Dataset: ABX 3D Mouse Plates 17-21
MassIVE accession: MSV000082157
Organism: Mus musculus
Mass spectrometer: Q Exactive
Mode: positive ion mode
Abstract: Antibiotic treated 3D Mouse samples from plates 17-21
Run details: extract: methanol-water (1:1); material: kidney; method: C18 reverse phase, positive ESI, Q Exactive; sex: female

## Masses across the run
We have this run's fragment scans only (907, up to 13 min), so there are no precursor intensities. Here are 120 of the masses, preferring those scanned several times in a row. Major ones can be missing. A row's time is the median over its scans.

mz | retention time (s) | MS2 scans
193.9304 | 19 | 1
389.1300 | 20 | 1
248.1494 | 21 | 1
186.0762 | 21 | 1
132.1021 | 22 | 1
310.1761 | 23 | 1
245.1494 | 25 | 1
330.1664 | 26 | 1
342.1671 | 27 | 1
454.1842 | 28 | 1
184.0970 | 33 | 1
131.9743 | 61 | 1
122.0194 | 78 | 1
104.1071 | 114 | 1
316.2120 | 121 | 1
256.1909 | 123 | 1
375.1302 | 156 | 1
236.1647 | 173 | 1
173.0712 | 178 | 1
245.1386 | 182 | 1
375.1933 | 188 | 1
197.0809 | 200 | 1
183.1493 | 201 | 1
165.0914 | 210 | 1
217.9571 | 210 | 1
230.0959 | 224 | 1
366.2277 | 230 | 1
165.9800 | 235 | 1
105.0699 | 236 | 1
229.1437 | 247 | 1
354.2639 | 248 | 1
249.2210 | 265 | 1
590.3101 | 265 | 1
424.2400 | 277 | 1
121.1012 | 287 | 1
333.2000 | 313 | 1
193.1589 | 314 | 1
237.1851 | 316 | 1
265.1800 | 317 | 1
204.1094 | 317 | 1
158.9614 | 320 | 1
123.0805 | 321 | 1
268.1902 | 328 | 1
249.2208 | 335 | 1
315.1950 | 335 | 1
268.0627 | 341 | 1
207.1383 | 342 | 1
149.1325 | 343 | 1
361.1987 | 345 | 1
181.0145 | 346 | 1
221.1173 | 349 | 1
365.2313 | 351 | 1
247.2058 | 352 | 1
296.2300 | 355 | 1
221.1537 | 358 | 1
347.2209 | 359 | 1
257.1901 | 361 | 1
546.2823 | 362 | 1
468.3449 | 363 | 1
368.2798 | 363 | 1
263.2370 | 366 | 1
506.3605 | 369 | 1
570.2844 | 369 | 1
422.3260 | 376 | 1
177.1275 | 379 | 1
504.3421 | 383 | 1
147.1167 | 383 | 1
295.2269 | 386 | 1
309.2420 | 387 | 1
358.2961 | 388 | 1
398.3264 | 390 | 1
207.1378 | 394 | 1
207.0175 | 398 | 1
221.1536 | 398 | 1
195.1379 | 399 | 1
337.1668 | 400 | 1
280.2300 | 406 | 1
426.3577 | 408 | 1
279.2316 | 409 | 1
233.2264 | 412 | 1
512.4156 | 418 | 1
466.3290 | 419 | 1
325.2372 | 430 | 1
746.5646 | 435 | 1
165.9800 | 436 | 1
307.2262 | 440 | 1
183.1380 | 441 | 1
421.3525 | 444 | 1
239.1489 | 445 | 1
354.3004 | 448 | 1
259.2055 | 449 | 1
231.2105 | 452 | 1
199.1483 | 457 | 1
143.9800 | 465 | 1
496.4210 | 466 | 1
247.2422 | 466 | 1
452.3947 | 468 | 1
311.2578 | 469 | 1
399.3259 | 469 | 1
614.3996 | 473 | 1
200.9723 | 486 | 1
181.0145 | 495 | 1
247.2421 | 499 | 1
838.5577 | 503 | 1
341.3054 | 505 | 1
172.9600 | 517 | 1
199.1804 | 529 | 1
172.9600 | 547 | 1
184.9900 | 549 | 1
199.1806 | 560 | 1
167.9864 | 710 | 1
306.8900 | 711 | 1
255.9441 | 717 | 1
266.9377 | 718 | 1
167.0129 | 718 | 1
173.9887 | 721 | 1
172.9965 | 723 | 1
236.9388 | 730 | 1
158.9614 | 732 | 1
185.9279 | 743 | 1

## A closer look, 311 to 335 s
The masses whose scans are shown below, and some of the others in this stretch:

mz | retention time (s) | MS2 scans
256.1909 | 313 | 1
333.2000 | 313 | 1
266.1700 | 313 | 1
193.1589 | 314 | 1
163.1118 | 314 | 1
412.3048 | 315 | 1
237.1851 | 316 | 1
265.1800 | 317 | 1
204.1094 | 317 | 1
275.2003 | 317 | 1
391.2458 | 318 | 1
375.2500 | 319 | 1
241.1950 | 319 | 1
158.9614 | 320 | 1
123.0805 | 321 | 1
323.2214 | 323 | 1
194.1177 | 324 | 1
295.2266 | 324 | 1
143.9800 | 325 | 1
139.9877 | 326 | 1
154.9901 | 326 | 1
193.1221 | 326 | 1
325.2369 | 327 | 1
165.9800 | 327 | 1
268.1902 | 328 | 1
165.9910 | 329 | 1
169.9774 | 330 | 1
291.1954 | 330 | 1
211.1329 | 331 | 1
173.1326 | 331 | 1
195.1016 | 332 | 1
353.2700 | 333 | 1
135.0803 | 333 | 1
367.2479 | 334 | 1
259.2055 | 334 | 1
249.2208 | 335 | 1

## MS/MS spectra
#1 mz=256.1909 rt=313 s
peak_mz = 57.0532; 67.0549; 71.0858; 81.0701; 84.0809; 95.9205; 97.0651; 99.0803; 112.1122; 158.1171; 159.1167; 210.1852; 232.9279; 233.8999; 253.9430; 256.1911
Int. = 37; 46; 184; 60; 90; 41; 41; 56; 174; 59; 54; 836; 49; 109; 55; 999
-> C14H26NO3+; most likely C14H25NO3 as [M+H]+. No structure assigned. Estimated probability 0.87.

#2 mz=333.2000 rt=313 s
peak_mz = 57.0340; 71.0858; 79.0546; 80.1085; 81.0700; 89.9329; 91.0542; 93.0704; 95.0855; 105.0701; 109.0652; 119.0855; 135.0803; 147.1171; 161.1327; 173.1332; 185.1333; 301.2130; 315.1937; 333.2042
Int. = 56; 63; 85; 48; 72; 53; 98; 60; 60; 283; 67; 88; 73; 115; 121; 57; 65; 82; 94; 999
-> Small ions: 161.1327 C12H17+, 147.1171 C11H15+, 119.0855 C9H11+, 105.0701 C8H9+, 91.0542 C7H7+. No confident formula. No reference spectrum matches.

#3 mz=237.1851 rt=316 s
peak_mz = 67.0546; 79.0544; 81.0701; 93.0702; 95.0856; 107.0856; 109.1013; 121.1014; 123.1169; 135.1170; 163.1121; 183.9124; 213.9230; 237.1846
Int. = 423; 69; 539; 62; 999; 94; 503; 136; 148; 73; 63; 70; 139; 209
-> Tentatively the lipid FA 15:3 (C15H24O2, [M+H]+). Estimated probability 0.53.

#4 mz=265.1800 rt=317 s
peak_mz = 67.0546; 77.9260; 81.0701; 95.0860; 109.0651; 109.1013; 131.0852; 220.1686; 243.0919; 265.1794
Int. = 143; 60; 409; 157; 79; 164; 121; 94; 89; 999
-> The ion is C16H25O3+. Estimated probability 0.95.

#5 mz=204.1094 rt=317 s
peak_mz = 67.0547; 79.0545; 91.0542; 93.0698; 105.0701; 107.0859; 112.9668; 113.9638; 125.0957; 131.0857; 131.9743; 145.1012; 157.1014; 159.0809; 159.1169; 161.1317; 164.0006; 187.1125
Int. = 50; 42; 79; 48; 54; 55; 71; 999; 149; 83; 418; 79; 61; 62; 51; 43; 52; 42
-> Small ions: 107.0859 C8H11+, 105.0701 C8H9+, 91.0542 C7H7+. No confident formula. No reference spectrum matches.

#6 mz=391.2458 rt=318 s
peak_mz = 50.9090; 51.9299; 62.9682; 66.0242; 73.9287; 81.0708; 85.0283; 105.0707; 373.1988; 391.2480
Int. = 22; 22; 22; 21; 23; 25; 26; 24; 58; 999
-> Ion formula probably C23H35O5+. This scan alone may not settle the call.

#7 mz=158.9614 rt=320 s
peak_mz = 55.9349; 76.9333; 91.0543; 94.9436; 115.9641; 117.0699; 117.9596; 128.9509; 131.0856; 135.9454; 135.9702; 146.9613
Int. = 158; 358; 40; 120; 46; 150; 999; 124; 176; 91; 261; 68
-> Reads as salt cluster ion. Estimated probability 0.80.

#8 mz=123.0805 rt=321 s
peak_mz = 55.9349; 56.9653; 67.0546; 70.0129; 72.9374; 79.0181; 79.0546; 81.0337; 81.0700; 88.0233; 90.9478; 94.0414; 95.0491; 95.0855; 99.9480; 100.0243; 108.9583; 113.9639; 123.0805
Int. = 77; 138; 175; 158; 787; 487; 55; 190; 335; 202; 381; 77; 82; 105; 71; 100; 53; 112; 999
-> Mass differences fit CO to 95.0855, C2H4 to 95.0491, C2H2O to 81.0700, C3H6 to 81.0337. C8H11O+; most likely C8H10O as [M+H]+. No structure assigned.

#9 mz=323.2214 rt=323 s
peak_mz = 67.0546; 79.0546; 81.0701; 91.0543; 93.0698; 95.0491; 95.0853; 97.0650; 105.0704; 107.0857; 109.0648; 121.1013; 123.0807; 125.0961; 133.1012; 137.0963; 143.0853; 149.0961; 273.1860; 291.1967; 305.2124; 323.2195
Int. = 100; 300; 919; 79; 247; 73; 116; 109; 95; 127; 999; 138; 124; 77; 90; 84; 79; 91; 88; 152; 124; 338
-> The ion is C19H31O4+. Estimated probability 1.00.

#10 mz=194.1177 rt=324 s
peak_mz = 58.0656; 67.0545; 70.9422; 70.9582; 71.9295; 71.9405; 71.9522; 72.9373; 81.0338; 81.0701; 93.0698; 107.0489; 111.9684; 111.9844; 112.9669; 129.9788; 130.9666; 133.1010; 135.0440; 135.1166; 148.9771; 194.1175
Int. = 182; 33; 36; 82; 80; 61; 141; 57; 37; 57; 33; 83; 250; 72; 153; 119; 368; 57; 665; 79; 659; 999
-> Mass differences fit C3H9N to 135.0440. Tentatively (4-carboxyphenyl)methyl-trimethylazanium, C[N+](C)(C)Cc1ccc(C(=O)O)cc1 (C11H16NO2, [M]+).

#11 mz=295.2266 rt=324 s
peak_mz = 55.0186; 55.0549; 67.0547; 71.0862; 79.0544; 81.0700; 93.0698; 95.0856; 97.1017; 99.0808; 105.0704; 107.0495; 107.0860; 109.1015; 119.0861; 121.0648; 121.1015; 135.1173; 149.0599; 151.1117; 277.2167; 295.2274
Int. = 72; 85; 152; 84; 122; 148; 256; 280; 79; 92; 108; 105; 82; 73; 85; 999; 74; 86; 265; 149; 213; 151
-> The ion is C18H31O3+. Estimated probability 1.00.

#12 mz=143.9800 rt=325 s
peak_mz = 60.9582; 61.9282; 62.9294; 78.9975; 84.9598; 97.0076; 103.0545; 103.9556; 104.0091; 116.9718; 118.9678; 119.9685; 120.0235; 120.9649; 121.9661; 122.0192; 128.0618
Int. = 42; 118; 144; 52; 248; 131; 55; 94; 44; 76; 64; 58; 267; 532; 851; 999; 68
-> Reads as inorganic or metal-containing ion. Estimated probability 0.80.

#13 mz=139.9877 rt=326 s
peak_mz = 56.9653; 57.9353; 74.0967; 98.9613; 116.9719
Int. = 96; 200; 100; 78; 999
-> Reads as inorganic or metal-containing ion. This scan alone may not settle the call. Estimated probability 0.78.

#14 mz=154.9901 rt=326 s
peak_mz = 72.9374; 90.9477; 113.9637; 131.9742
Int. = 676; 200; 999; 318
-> Reads as inorganic or metal-containing ion. Estimated probability 0.80.

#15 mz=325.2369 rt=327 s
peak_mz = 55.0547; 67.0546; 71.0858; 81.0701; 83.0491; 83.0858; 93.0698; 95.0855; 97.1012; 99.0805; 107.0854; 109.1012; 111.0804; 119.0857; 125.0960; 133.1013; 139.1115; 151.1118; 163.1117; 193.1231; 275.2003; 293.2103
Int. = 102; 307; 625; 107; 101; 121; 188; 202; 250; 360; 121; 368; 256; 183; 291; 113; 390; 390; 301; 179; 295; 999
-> Mass differences fit CH4O to 293.2103. Tentatively the lipid FA 18:3;O2 methyl ester (C19H32O4, [M+H]+). Estimated probability 0.52.

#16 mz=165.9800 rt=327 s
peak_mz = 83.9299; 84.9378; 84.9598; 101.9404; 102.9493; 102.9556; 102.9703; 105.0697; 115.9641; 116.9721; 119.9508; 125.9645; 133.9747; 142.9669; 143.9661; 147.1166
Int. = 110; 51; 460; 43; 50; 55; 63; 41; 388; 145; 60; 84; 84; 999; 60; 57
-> Reads as inorganic or metal-containing ion. Estimated probability 0.80.

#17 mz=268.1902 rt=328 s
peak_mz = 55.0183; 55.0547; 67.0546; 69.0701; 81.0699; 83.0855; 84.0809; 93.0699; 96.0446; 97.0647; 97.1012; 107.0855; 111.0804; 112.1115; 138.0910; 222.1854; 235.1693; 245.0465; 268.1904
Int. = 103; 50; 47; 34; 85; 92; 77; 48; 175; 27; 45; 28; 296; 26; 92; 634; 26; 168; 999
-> C15H26NO3+; most likely C15H25NO3 as [M+H]+. No structure assigned. Estimated probability 0.84. Class: Carboxylic acids and derivatives.

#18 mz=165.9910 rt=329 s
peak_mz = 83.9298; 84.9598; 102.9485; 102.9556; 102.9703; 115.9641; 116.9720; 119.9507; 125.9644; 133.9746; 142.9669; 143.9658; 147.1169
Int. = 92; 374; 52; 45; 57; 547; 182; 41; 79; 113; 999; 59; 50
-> Reads as inorganic or metal-containing ion. Estimated probability 0.80.

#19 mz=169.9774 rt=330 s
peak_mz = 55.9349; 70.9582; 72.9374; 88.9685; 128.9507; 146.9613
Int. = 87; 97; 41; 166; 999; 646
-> Reads as inorganic or metal-containing ion. Estimated probability 0.80.

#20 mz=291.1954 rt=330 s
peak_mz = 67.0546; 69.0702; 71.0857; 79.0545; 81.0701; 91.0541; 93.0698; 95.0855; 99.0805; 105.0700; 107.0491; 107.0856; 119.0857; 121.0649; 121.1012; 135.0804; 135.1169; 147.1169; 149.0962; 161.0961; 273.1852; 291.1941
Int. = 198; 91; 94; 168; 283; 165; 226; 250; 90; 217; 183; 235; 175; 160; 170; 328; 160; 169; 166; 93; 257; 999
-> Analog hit: FA 18:4;O | [M+H-H2O]+ | delta +15.9949 | +O. That gives C18H27O3+. The scaffold is a hypothesis.

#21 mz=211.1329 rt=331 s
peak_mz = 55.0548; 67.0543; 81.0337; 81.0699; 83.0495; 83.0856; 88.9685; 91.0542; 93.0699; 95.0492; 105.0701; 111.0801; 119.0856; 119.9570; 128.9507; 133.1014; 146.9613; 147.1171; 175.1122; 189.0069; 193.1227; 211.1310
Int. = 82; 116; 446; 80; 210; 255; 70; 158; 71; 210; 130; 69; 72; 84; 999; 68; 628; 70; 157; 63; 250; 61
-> Mass differences fit H2O to 193.1227, 2 H2O to 175.1122. C12H19O3+; most likely C12H18O3 as [M+H]+. No structure assigned. Estimated probability 0.92.
Candidates for C12H18O3 [M+H]+, with the chance of each:
- 0.44 2-furan-octanoic acid, O=C(O)CCCCCCCc1ccco1
- 0.56 other

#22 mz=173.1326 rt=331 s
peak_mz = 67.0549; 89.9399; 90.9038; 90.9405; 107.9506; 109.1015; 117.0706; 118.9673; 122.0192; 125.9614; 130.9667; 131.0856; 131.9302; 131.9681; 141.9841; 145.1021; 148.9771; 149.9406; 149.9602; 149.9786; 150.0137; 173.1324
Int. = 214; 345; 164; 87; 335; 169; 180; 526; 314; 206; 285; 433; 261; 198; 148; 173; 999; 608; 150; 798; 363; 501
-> Mass differences fit C2H4 to 145.1021, C3H6 to 131.0856, C4H8 to 117.0706. The ion is C13H17+. This scan alone may not settle the call. Some main peaks are unassigned, so the spectrum may be mixed.

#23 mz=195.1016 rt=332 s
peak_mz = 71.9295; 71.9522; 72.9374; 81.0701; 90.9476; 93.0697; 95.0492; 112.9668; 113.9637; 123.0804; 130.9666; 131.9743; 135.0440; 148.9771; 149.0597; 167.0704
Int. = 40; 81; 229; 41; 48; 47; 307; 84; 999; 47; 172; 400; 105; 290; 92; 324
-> Mass differences fit C2H4 to 167.0704. C11H15O3+; most likely C11H14O3 as [M+H]+. No structure assigned. Some main peaks are unassigned, so the spectrum may be mixed.

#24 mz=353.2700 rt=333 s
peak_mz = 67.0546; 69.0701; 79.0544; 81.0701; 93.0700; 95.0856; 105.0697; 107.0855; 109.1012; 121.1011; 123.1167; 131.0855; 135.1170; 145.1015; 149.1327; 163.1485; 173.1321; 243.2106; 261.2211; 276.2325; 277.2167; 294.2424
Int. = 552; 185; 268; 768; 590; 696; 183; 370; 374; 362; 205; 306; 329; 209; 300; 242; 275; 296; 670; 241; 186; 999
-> The ion is C21H37O4+. Estimated probability 1.00. Class: Fatty Acyls.

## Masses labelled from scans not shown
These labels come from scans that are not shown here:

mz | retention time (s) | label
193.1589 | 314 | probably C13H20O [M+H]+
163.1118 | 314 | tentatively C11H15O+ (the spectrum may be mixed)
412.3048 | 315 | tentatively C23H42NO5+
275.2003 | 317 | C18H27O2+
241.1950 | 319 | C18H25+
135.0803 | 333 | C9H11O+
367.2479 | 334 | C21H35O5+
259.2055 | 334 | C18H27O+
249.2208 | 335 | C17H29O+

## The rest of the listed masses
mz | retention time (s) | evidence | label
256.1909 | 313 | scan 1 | probably C14H25NO3 [M+H]+
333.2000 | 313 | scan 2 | no label
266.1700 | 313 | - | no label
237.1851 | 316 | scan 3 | tentatively FA 15:3, C15H24O2 [M+H]+
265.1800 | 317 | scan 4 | C16H25O3+
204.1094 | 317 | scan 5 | no label
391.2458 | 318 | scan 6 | tentatively C23H35O5+
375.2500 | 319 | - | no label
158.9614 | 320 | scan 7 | probably a salt cluster ion
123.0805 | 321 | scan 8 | probably C8H10O [M+H]+
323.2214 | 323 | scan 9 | C19H31O4+
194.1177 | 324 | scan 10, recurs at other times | tentatively (4-carboxyphenyl)methyl-trimethylazanium, C11H16NO2 [M]+, usually a lab contaminant (perhaps background, or a peak's tail)
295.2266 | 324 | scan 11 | C18H31O3+
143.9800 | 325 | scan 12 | probably an inorganic or metal-containing ion
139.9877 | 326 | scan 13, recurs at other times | probably an inorganic or metal-containing ion (perhaps background, or a peak's tail)
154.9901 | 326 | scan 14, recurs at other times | probably an inorganic or metal-containing ion (perhaps background, or a peak's tail)
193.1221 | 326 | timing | probably [M+H-H2O]+ of the molecule that gives 211.1329 (C12H18O3)
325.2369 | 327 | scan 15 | tentatively FA 18:3;O2 methyl ester, C19H32O4 [M+H]+
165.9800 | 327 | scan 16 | probably an inorganic or metal-containing ion
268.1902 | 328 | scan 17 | probably C15H25NO3 [M+H]+
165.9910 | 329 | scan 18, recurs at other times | probably an inorganic or metal-containing ion (perhaps background, or a peak's tail)
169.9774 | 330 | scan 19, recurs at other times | probably an inorganic or metal-containing ion (perhaps background, or a peak's tail)
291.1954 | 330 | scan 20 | C18H27O3+
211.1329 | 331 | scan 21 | probably C12H18O3 [M+H]+
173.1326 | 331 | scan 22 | probably C13H17+ (the spectrum may be mixed)
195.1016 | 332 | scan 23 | probably C11H14O3 [M+H]+ (the spectrum may be mixed)
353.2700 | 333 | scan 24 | C21H37O4+

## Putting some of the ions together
- At 331 s, 2 masses probably come from one molecule, C12H18O3: 211.1329 [M+H]+ and 193.1221 [M+H-H2O]+.